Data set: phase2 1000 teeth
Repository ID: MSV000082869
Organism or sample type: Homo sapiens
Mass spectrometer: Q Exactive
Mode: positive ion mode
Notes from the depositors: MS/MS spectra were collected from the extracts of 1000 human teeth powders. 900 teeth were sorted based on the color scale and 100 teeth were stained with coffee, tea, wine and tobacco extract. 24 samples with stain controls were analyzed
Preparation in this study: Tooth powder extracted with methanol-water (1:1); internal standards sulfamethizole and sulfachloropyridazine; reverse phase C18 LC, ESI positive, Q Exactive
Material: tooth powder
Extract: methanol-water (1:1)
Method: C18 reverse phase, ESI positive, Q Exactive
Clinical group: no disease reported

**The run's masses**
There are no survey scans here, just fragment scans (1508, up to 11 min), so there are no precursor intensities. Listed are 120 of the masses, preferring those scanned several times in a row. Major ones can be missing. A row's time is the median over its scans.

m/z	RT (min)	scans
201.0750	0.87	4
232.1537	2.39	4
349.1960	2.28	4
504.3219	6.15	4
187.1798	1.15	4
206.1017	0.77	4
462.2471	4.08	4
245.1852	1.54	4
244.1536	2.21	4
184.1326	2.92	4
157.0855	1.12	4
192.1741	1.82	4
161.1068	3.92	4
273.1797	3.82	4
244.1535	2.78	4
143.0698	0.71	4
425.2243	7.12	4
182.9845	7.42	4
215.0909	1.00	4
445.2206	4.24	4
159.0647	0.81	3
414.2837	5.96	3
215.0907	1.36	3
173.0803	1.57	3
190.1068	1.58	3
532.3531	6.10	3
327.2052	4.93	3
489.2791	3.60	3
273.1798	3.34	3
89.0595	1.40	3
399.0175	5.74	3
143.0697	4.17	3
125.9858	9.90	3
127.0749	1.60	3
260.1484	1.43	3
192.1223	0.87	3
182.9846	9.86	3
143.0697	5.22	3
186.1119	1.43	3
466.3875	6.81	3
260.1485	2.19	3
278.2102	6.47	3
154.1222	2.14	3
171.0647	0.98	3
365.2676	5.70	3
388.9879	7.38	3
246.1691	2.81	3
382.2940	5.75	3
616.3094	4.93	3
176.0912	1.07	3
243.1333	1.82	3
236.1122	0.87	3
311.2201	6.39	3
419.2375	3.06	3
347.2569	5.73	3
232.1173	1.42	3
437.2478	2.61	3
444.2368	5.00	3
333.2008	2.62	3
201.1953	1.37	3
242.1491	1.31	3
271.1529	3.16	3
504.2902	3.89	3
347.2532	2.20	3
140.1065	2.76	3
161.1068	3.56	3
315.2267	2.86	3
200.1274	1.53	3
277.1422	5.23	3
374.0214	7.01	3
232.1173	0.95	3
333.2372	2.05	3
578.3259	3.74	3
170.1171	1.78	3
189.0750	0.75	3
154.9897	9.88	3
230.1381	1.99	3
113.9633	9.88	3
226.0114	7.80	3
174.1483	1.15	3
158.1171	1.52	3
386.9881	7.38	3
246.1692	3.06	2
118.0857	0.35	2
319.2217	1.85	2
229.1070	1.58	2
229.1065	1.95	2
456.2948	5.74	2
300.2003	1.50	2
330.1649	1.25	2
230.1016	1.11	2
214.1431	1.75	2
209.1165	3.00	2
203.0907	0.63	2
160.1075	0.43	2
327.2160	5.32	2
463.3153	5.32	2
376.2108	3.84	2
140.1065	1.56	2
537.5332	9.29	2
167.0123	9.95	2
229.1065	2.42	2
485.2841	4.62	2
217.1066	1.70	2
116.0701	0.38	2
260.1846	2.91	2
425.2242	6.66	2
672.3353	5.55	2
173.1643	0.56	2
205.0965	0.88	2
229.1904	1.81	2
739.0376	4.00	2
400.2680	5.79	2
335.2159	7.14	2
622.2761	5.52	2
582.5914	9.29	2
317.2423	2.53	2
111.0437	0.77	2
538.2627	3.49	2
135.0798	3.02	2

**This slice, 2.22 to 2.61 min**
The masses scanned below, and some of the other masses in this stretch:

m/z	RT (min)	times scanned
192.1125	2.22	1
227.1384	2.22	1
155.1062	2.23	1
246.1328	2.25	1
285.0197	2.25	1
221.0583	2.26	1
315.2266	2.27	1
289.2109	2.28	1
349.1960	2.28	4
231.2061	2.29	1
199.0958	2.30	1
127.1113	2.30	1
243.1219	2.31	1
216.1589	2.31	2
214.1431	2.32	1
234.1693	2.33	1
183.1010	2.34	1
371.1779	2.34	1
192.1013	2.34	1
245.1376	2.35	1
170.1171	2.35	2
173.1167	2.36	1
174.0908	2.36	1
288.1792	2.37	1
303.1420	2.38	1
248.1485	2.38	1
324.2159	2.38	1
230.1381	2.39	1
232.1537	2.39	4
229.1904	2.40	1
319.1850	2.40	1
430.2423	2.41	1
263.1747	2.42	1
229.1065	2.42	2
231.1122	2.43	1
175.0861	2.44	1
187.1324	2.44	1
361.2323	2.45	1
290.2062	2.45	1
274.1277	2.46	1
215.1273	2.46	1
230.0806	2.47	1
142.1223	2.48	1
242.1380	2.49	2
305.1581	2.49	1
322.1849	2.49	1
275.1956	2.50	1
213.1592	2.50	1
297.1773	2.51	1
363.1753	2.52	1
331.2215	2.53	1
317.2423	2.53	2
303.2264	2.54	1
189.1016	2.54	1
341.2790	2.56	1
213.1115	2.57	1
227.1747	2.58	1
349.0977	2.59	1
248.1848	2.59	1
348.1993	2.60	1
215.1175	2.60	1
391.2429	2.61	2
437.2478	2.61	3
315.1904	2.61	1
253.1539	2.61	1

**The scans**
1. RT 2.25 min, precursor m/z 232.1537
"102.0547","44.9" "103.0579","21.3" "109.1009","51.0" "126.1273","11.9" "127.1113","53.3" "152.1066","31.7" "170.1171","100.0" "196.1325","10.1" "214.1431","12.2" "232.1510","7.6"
Ion formula C11H22NO4+; adduct and structure open.
Annotated peaks:
  232.1510 = precursor
  214.1431 = C11H20NO3+
  196.1325 = C11H18NO2+
  170.1171 = C9H16NO2+
  152.1066 = C9H14NO+
  127.1113 = C8H15O+
  126.1273 = C8H16N+
  109.1009 = C8H13+
  102.0547 = C4H8NO2+

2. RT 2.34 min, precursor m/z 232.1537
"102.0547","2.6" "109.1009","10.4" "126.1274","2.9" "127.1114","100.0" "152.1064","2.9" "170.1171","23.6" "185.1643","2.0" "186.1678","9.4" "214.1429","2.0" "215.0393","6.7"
Ion formula C11H22NO4+; adduct and structure open.
Annotated peaks:
  170.1171 = C9H16NO2+
  127.1114 = C8H15O+
  109.1009 = C8H13+

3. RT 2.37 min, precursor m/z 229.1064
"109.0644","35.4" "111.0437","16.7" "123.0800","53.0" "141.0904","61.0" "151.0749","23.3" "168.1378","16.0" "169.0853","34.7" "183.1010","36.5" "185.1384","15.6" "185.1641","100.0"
Ion C11H17O5+, likely [M+H]+ of C11H16O5; structure open.
Annotated peaks:
  183.1010 = C10H15O3+
  169.0853 = C9H13O3+
  151.0749 = C9H11O2+
  141.0904 = C8H13O2+
  123.0800 = C8H11O+
  111.0437 = C6H7O2+
  109.0644 = C7H9O+

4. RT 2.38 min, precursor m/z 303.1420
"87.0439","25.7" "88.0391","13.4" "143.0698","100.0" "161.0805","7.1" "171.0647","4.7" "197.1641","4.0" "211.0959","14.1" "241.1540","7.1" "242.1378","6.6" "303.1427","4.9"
Tentative composition C14H23O7+. A better scan would help confirm this.
Annotated peaks:
  303.1427 = precursor
  211.0959 = C11H15O4+
  171.0647 = C8H11O4+
  161.0805 = C7H13O4+
  143.0698 = C7H11O3+
  87.0439 = C4H7O2+

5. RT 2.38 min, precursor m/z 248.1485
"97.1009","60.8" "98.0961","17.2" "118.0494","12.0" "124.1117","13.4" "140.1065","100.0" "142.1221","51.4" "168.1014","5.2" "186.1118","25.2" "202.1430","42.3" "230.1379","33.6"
Ion C11H22NO5+, likely [M+H]+ of C11H21NO5; structure open.
Annotated peaks:
  230.1379 = C11H20NO4+
  202.1430 = C10H20NO3+
  186.1118 = C9H16NO3+
  168.1014 = C9H14NO2+
  142.1221 = C8H16NO+
  140.1065 = C8H14NO+
  124.1117 = C8H14N+
  118.0494 = C4H8NO3+
  98.0961 = C6H12N+
  97.1009 = C7H13+

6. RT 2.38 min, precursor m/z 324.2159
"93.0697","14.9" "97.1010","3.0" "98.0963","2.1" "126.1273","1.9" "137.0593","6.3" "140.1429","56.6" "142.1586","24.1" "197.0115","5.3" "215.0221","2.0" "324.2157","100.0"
Tentative composition C18H30NO4+.
Annotated peaks:
  324.2157 = precursor
  142.1586 = C9H20N+
  140.1429 = C9H18N+
  137.0593 = C8H9O2+
  97.1010 = C7H13+
  93.0697 = C7H9+

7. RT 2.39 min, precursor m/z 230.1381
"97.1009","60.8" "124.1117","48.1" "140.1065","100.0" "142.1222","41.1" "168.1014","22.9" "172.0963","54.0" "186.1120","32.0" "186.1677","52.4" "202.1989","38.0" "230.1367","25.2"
Appears at about the same time as scan 5, and the two masses fit one molecule, C11H21NO5, as [M+H]+ there and [M+H-H2O]+ here. So this ion is probably C11H20NO4+.
Annotated peaks:
  230.1367 = precursor
  186.1120 = C9H16NO3+
  172.0963 = C8H14NO3+
  168.1014 = C9H14NO2+
  142.1222 = C8H16NO+
  140.1065 = C8H14NO+
  124.1117 = C8H14N+
  97.1009 = C7H13+

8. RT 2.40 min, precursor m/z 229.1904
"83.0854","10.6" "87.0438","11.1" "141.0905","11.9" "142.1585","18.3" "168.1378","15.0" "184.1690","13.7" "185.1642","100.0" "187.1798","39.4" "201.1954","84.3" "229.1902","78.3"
Ion C12H25N2O2+, likely [M+H]+ of C12H24N2O2; structure open.
Annotated peaks:
  229.1902 = precursor
  201.1954 = C11H25N2O+
  187.1798 = C10H23N2O+
  185.1642 = C10H21N2O+
  184.1690 = C11H22NO+
  168.1378 = C10H18NO+
  142.1585 = C9H20N+
  141.0905 = C8H13O2+
  87.0438 = C4H7O2+
  83.0854 = C6H11+

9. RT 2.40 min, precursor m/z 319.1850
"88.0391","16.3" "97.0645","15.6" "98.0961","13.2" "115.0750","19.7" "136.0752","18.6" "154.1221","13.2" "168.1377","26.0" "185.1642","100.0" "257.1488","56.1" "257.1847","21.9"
Tentative composition C14H27N2O6+.
Annotated peaks:
  257.1847 = C13H25N2O3+
  257.1488 = C12H21N2O4+
  185.1642 = C10H21N2O+
  168.1377 = C10H18NO+
  154.1221 = C9H16NO+
  136.0752 = C8H10NO+
  115.0750 = C6H11O2+
  98.0961 = C6H12N+
  97.0645 = C6H9O+
  88.0391 = C3H6NO2+

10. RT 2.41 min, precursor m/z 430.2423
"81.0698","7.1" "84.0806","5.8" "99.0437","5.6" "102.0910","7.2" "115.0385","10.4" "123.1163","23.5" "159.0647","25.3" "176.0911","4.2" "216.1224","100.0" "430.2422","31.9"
[M+H]+ of C21H35NO8, probably COC(=O)CCC(=O)OCCN1C(C)(C)CC(OC(=O)CCC(=O)OC)CC1(C)C.
Structure candidates for C21H35NO8 [M+H]+, most likely first:
  COC(=O)CCC(=O)OCCN1C(C)(C)CC(OC(=O)CCC(=O)OC)CC1(C)C: 78%
  none of these: 22%
Annotated peaks:
  430.2422 = precursor
  216.1224 = C10H18NO4+
  176.0911 = C7H14NO4+
  159.0647 = C7H11O4+ (*CCOC(=O)CCC(=O)OC)
  123.1163 = C9H15+
  115.0385 = C5H7O3+ (*C(=O)CCC(=O)OC)
  102.0910 = C5H12NO+
  99.0437 = C5H7O2+
  84.0806 = C5H10N+ tetrahydropyridinium (piperidine type)
  81.0698 = C6H9+

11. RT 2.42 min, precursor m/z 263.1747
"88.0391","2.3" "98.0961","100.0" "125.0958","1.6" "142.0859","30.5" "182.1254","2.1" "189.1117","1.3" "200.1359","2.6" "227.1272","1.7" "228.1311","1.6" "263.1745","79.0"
Tentative composition C15H23N2O2+.
Annotated peaks:
  263.1745 = precursor
  142.0859 = C7H12NO2+
  98.0961 = C6H12N+

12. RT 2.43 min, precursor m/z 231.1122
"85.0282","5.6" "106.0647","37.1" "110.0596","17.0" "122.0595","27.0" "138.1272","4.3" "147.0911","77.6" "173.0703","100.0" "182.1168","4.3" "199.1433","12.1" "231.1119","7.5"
[M+H]+ of C13H14N2O2, probably N-(2-cyanoethyl)-3-oxo-N-phenylbutanamide, CC(=O)CC(=O)N(CCC#N)c1ccccc1.
Structure candidates for C13H14N2O2 [M+H]+, most likely first:
  N-(2-cyanoethyl)-3-oxo-N-phenylbutanamide, CC(=O)CC(=O)N(CCC#N)c1ccccc1: 72%
  none of these: 28%
Annotated peaks:
  231.1119 = precursor
  173.0703 = C10H9N2O+ (*C(=O)N(CCC#N)c1ccccc1)
  147.0911 = C9H11N2+ (*N(CCC#N)c1ccccc1)
  122.0595 = C7H8NO+
  110.0596 = C6H8NO+
  106.0647 = C7H8N+
  85.0282 = C4H5O2+ (*C(=O)CC(C)=O)

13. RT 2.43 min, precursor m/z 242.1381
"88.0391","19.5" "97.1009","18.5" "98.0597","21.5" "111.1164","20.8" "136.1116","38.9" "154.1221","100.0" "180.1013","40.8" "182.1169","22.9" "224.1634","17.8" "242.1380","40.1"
Ion formula C12H20NO4+; adduct and structure open.
Annotated peaks:
  242.1380 = precursor
  182.1169 = C10H16NO2+
  180.1013 = C10H14NO2+
  154.1221 = C9H16NO+
  136.1116 = C9H14N+
  111.1164 = C8H15+
  98.0597 = C5H8NO+
  97.1009 = C7H13+
  88.0391 = C3H6NO2+

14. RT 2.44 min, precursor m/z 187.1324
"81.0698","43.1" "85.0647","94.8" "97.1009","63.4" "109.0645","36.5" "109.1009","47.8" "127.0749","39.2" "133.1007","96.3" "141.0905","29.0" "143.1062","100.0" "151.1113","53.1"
Ion C10H19O3+, likely [M+H]+ of C10H18O3; structure open.
Annotated peaks:
  151.1113 = C10H15O+
  143.1062 = C8H15O2+
  141.0905 = C8H13O2+
  133.1007 = C10H13+
  127.0749 = C7H11O2+
  109.1009 = C8H13+
  109.0645 = C7H9O+
  97.1009 = C7H13+
  85.0647 = C5H9O+
  81.0698 = C6H9+

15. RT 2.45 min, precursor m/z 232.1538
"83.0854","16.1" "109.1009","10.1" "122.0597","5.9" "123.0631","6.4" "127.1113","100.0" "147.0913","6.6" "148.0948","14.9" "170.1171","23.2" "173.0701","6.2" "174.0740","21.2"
Ion formula C11H22NO4+; adduct and structure open.
Annotated peaks:
  170.1171 = C9H16NO2+
  127.1113 = C8H15O+
  122.0597 = C7H8NO+
  109.1009 = C8H13+
  83.0854 = C6H11+

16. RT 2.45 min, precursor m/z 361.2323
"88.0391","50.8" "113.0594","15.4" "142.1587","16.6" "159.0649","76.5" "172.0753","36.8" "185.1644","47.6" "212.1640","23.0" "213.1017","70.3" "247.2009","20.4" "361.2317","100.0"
Small ions: 159.0649 C7H11O4+, 142.1587 C9H20N+, 113.0594 C6H9O2+, 88.0391 C3H6NO2+. Formula: undetermined. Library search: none.

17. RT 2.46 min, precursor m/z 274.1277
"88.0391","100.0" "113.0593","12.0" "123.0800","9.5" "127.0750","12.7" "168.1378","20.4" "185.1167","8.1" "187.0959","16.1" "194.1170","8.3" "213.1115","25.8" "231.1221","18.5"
Tentative composition C12H20NO6+.
Annotated peaks:
  231.1221 = C11H19O5+
  213.1115 = C11H17O4+
  194.1170 = C11H16NO2+
  187.0959 = C9H15O4+
  185.1167 = C10H17O3+
  168.1378 = C10H18NO+
  127.0750 = C7H11O2+
  123.0800 = C8H11O+
  113.0593 = C6H9O2+
  88.0391 = C3H6NO2+

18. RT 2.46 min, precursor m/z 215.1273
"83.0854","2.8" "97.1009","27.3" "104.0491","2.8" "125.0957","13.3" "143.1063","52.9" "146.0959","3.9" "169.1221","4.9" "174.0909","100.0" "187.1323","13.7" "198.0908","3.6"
Ion C11H19O4+, likely [M+H]+ of C11H18O4; structure open. A better scan would help confirm this.
Annotated peaks:
  187.1323 = C10H19O3+
  169.1221 = C10H17O2+
  143.1063 = C8H15O2+
  125.0957 = C8H13O+
  97.1009 = C7H13+

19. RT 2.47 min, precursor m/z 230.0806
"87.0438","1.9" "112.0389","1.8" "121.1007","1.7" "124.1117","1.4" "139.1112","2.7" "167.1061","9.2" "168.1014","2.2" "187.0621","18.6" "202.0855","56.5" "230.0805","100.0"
Ion C13H12NO3+, likely [M+H]+ of C13H11NO3; structure open.
Annotated peaks:
  230.0805 = precursor
  202.0855 = C12H12NO2+
  187.0621 = C11H9NO2+•

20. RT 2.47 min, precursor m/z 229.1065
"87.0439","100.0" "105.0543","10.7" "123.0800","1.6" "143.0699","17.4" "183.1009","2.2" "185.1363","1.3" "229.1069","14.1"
Ion C11H17O5+, likely [M+H]+ of C11H16O5; structure open. A better scan would help confirm this.
Annotated peaks:
  229.1069 = precursor
  143.0699 = C7H11O3+
  105.0543 = C4H9O3+
  87.0439 = C4H7O2+

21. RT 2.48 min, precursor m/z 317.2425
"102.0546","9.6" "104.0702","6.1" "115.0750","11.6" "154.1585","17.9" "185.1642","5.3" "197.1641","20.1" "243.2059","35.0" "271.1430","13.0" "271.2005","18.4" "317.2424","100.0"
Ion C16H33N2O4+, likely [M+H]+ of C16H32N2O4; structure open.
Annotated peaks:
  317.2424 = precursor
  271.2005 = C14H27N2O3+
  243.2059 = C13H27N2O2+
  197.1641 = C11H21N2O+
  185.1642 = C10H21N2O+
  154.1585 = C10H20N+
  115.0750 = C6H11O2+
  104.0702 = C4H10NO2+
  102.0546 = C4H8NO2+

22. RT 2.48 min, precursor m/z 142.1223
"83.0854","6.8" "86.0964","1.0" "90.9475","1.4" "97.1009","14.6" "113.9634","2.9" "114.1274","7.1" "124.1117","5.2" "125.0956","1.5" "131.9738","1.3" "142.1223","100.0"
Tentative composition C8H16NO+. A better scan would help confirm this.
Annotated peaks:
  142.1223 = precursor
  125.0956 = C8H13O+
  124.1117 = C8H14N+
  114.1274 = C7H16N+
  97.1009 = C7H13+
  86.0964 = C5H12N+
  83.0854 = C6H11+

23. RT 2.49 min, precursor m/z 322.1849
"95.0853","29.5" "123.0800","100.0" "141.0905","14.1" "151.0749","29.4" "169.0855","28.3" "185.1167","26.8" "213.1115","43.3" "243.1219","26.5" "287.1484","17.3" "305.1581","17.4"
Ion C14H28NO7+, likely [M+NH4]+ of C14H24O7; structure open.
Annotated peaks:
  305.1581 = C14H25O7+
  287.1484 = C14H23O6+
  243.1219 = C12H19O5+
  213.1115 = C11H17O4+
  185.1167 = C10H17O3+
  169.0855 = C9H13O3+
  151.0749 = C9H11O2+
  141.0905 = C8H13O2+
  123.0800 = C8H11O+
  95.0853 = C7H11+

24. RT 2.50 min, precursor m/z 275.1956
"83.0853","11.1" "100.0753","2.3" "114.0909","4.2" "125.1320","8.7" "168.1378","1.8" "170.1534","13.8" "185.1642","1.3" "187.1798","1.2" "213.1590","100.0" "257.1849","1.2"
Ion C13H27N2O4+, likely [M+H]+ of C13H26N2O4; structure open.
Annotated peaks:
  213.1590 = C11H21N2O2+
  170.1534 = C10H20NO+
  125.1320 = C9H17+
  114.0909 = C6H12NO+
  83.0853 = C6H11+

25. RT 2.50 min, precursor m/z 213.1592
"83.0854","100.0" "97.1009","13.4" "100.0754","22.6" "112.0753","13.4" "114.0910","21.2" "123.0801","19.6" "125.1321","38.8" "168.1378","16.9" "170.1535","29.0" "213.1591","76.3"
Ion C11H21N2O2+, likely [M+H]+ of C11H20N2O2; structure open.
Annotated peaks:
  213.1591 = precursor
  170.1535 = C10H20NO+
  168.1378 = C10H18NO+
  125.1321 = C9H17+
  123.0801 = C8H11O+
  114.0910 = C6H12NO+
  112.0753 = C6H10NO+
  100.0754 = C5H10NO+
  97.1009 = C7H13+
  83.0854 = C6H11+

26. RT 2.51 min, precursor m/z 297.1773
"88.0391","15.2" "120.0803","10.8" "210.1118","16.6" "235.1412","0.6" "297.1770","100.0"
Appears at about the same time as scan 24, and the two masses fit one molecule, C13H26N2O4, as [M+H]+ there and [M+Na]+ here. So this ion is probably C13H26N2NaO4+.
Annotated peaks:
  297.1770 = precursor
  210.1118 = C11H16NO3+
  120.0803 = C8H10N+
  88.0391 = C3H6NO2+

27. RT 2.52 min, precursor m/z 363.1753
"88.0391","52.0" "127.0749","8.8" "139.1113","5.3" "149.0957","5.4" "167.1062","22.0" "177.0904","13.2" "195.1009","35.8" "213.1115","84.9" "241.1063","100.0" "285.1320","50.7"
Candidate ion formulas, none certain: C15H27N2O8+, score 0.85. Top candidate: [M+H]+ of C15H26N2O8. Under C15H27N2O8+: fragment formulas: 285.1320 C14H21O6+, 241.1063 C12H17O5+, 213.1115 C11H17O4+, 195.1009 C11H15O3+, 177.0904 C11H13O2+, 167.1062 C10H15O2+, 149.0957 C10H13O+, 139.1113 C9H15O+, 127.0749 C7H11O2+, 88.0391 C3H6NO2+. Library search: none.

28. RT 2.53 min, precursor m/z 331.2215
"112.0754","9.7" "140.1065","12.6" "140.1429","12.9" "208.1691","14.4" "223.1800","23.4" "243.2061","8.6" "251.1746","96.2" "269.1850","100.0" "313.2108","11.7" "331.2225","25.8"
Ion C16H31N2O5+, likely [M+H]+ of C16H30N2O5; structure open.
Annotated peaks:
  331.2225 = precursor
  313.2108 = C16H29N2O4+
  269.1850 = C14H25N2O3+
  251.1746 = C14H23N2O2+
  243.2061 = C13H27N2O2+
  223.1800 = C13H23N2O+
  208.1691 = C13H22NO+
  140.1429 = C9H18N+
  140.1065 = C8H14NO+
  112.0754 = C6H10NO+

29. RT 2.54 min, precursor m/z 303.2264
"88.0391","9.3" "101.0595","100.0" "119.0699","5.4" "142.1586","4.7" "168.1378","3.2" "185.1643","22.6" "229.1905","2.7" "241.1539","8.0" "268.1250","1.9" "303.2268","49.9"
Small ions: 119.0699 C5H11O3+, 101.0595 C5H9O2+, 88.0391 C3H6NO2+. Candidate ion formulas, none certain: C15H31N2O4+, score 0.47. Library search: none.

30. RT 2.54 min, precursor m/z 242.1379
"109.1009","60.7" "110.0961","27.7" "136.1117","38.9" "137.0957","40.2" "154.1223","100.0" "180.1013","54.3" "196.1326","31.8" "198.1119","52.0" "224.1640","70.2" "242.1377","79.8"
Ion formula C12H20NO4+; adduct and structure open.
Annotated peaks:
  242.1377 = precursor
  198.1119 = C10H16NO3+
  196.1326 = C11H18NO2+
  180.1013 = C10H14NO2+
  154.1223 = C9H16NO+
  137.0957 = C9H13O+
  136.1117 = C9H14N+
  110.0961 = C7H12N+
  109.1009 = C8H13+

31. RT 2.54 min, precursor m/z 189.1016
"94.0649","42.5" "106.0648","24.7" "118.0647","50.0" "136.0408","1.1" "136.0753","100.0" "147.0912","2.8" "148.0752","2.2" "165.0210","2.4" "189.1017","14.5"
[M+H]+ of C11H12N2O, probably N-(2-cyanoethyl)-N-phenylacetamide, CC(=O)N(CCC#N)c1ccccc1.
Structure candidates for C11H12N2O [M+H]+, most likely first:
  N-(2-cyanoethyl)-N-phenylacetamide, CC(=O)N(CCC#N)c1ccccc1: 72%
  none of these: 28%
Annotated peaks:
  189.1017 = precursor
  136.0753 = C8H10NO+ (*N(C(C)=O)c1ccccc1)
  118.0647 = C8H8N+
  106.0648 = C7H8N+
  94.0649 = C6H8N+

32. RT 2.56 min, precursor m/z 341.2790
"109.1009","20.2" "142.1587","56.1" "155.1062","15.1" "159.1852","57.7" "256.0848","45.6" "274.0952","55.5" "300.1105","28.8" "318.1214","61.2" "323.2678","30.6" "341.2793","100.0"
Neutral losses: H2O to 323.2678. Small ions: 159.1852 C9H23N2+, 155.1062 C9H15O2+, 142.1587 C9H20N+, 109.1009 C8H13+. Formula: undetermined. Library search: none.

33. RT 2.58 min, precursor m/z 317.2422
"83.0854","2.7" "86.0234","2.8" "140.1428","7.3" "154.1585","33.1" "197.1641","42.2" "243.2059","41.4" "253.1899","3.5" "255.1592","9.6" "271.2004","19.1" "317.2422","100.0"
Ion C16H33N2O4+, likely [M+H]+ of C16H32N2O4; structure open.
Annotated peaks:
  317.2422 = precursor
  271.2004 = C14H27N2O3+
  253.1899 = C14H25N2O2+
  243.2059 = C13H27N2O2+
  197.1641 = C11H21N2O+
  154.1585 = C10H20N+
  140.1428 = C9H18N+
  86.0234 = C3H4NO2+
  83.0854 = C6H11+

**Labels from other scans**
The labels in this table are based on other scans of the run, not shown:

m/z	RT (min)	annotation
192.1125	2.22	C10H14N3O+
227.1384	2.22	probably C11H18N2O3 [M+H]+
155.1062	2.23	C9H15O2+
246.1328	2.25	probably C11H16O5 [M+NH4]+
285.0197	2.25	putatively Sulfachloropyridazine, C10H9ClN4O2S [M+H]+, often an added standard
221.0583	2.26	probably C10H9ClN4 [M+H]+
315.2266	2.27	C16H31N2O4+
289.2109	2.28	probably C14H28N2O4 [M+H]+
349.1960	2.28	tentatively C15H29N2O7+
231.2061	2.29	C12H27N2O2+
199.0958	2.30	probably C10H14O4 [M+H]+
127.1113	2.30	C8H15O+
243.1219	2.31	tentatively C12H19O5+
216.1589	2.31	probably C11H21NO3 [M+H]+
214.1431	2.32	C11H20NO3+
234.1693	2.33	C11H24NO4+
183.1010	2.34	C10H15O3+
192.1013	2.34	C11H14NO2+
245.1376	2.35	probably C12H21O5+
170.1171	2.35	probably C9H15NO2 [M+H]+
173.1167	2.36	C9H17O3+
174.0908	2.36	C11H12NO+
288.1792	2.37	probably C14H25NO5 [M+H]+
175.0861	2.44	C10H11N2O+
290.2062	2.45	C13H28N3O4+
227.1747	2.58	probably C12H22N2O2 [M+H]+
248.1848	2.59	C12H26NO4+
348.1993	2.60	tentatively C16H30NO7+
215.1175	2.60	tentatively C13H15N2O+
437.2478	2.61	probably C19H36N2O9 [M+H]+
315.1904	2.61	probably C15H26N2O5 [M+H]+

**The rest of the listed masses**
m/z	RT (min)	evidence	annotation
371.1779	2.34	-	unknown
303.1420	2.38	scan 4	tentatively C14H23O7+
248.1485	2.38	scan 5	probably C11H21NO5 [M+H]+
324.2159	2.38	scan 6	tentatively C18H30NO4+
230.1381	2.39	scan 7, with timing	probably [M+H-H2O]+ of the molecule that gives 248.1485 (C11H21NO5)
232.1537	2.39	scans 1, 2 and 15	C11H22NO4+
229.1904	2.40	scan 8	probably C12H24N2O2 [M+H]+
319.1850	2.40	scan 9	tentatively C14H27N2O6+
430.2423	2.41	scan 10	likely COC(=O)CCC(=O)OCCN1C(C)(C)CC(OC(=O)CCC(=O)OC)CC1(C)C, C21H35NO8 [M+H]+, usually a lab contaminant
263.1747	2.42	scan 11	tentatively C15H23N2O2+
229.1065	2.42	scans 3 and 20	probably C11H16O5 [M+H]+
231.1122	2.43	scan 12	likely N-(2-cyanoethyl)-3-oxo-N-phenylbutanamide, C13H14N2O2 [M+H]+
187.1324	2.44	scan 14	probably C10H18O3 [M+H]+
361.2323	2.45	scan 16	unknown
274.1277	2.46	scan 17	tentatively C12H20NO6+
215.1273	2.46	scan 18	probably C11H18O4 [M+H]+
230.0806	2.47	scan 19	probably C13H11NO3 [M+H]+
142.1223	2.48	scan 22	tentatively C8H16NO+
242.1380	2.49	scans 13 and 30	C12H20NO4+
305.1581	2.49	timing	probably [M+H]+ of the molecule that gives 322.1849 (C14H24O7)
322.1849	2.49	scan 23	probably C14H24O7 [M+NH4]+
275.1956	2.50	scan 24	probably C13H26N2O4 [M+H]+
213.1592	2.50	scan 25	probably C11H20N2O2 [M+H]+
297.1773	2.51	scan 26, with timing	probably [M+Na]+ of the molecule that gives 275.1956 (C13H26N2O4)
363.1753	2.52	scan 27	unknown
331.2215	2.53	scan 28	probably C16H30N2O5 [M+H]+
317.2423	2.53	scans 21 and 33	probably C16H32N2O4 [M+H]+
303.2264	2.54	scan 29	unknown
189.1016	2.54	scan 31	likely N-(2-cyanoethyl)-N-phenylacetamide, C11H12N2O [M+H]+
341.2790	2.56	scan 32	unknown
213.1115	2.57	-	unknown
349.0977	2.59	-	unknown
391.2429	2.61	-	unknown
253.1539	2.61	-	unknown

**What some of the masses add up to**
- At 2.38 min, 2 masses probably come from one molecule, C11H21NO5: 248.1485 [M+H]+ and 230.1381 [M+H-H2O]+.
- At 2.49 min, 2 masses probably come from one molecule, C14H24O7: 322.1849 [M+NH4]+ and 305.1581 [M+H]+.
- At 2.50 min, 2 masses probably come from one molecule, C13H26N2O4: 275.1956 [M+H]+ and 297.1773 [M+Na]+.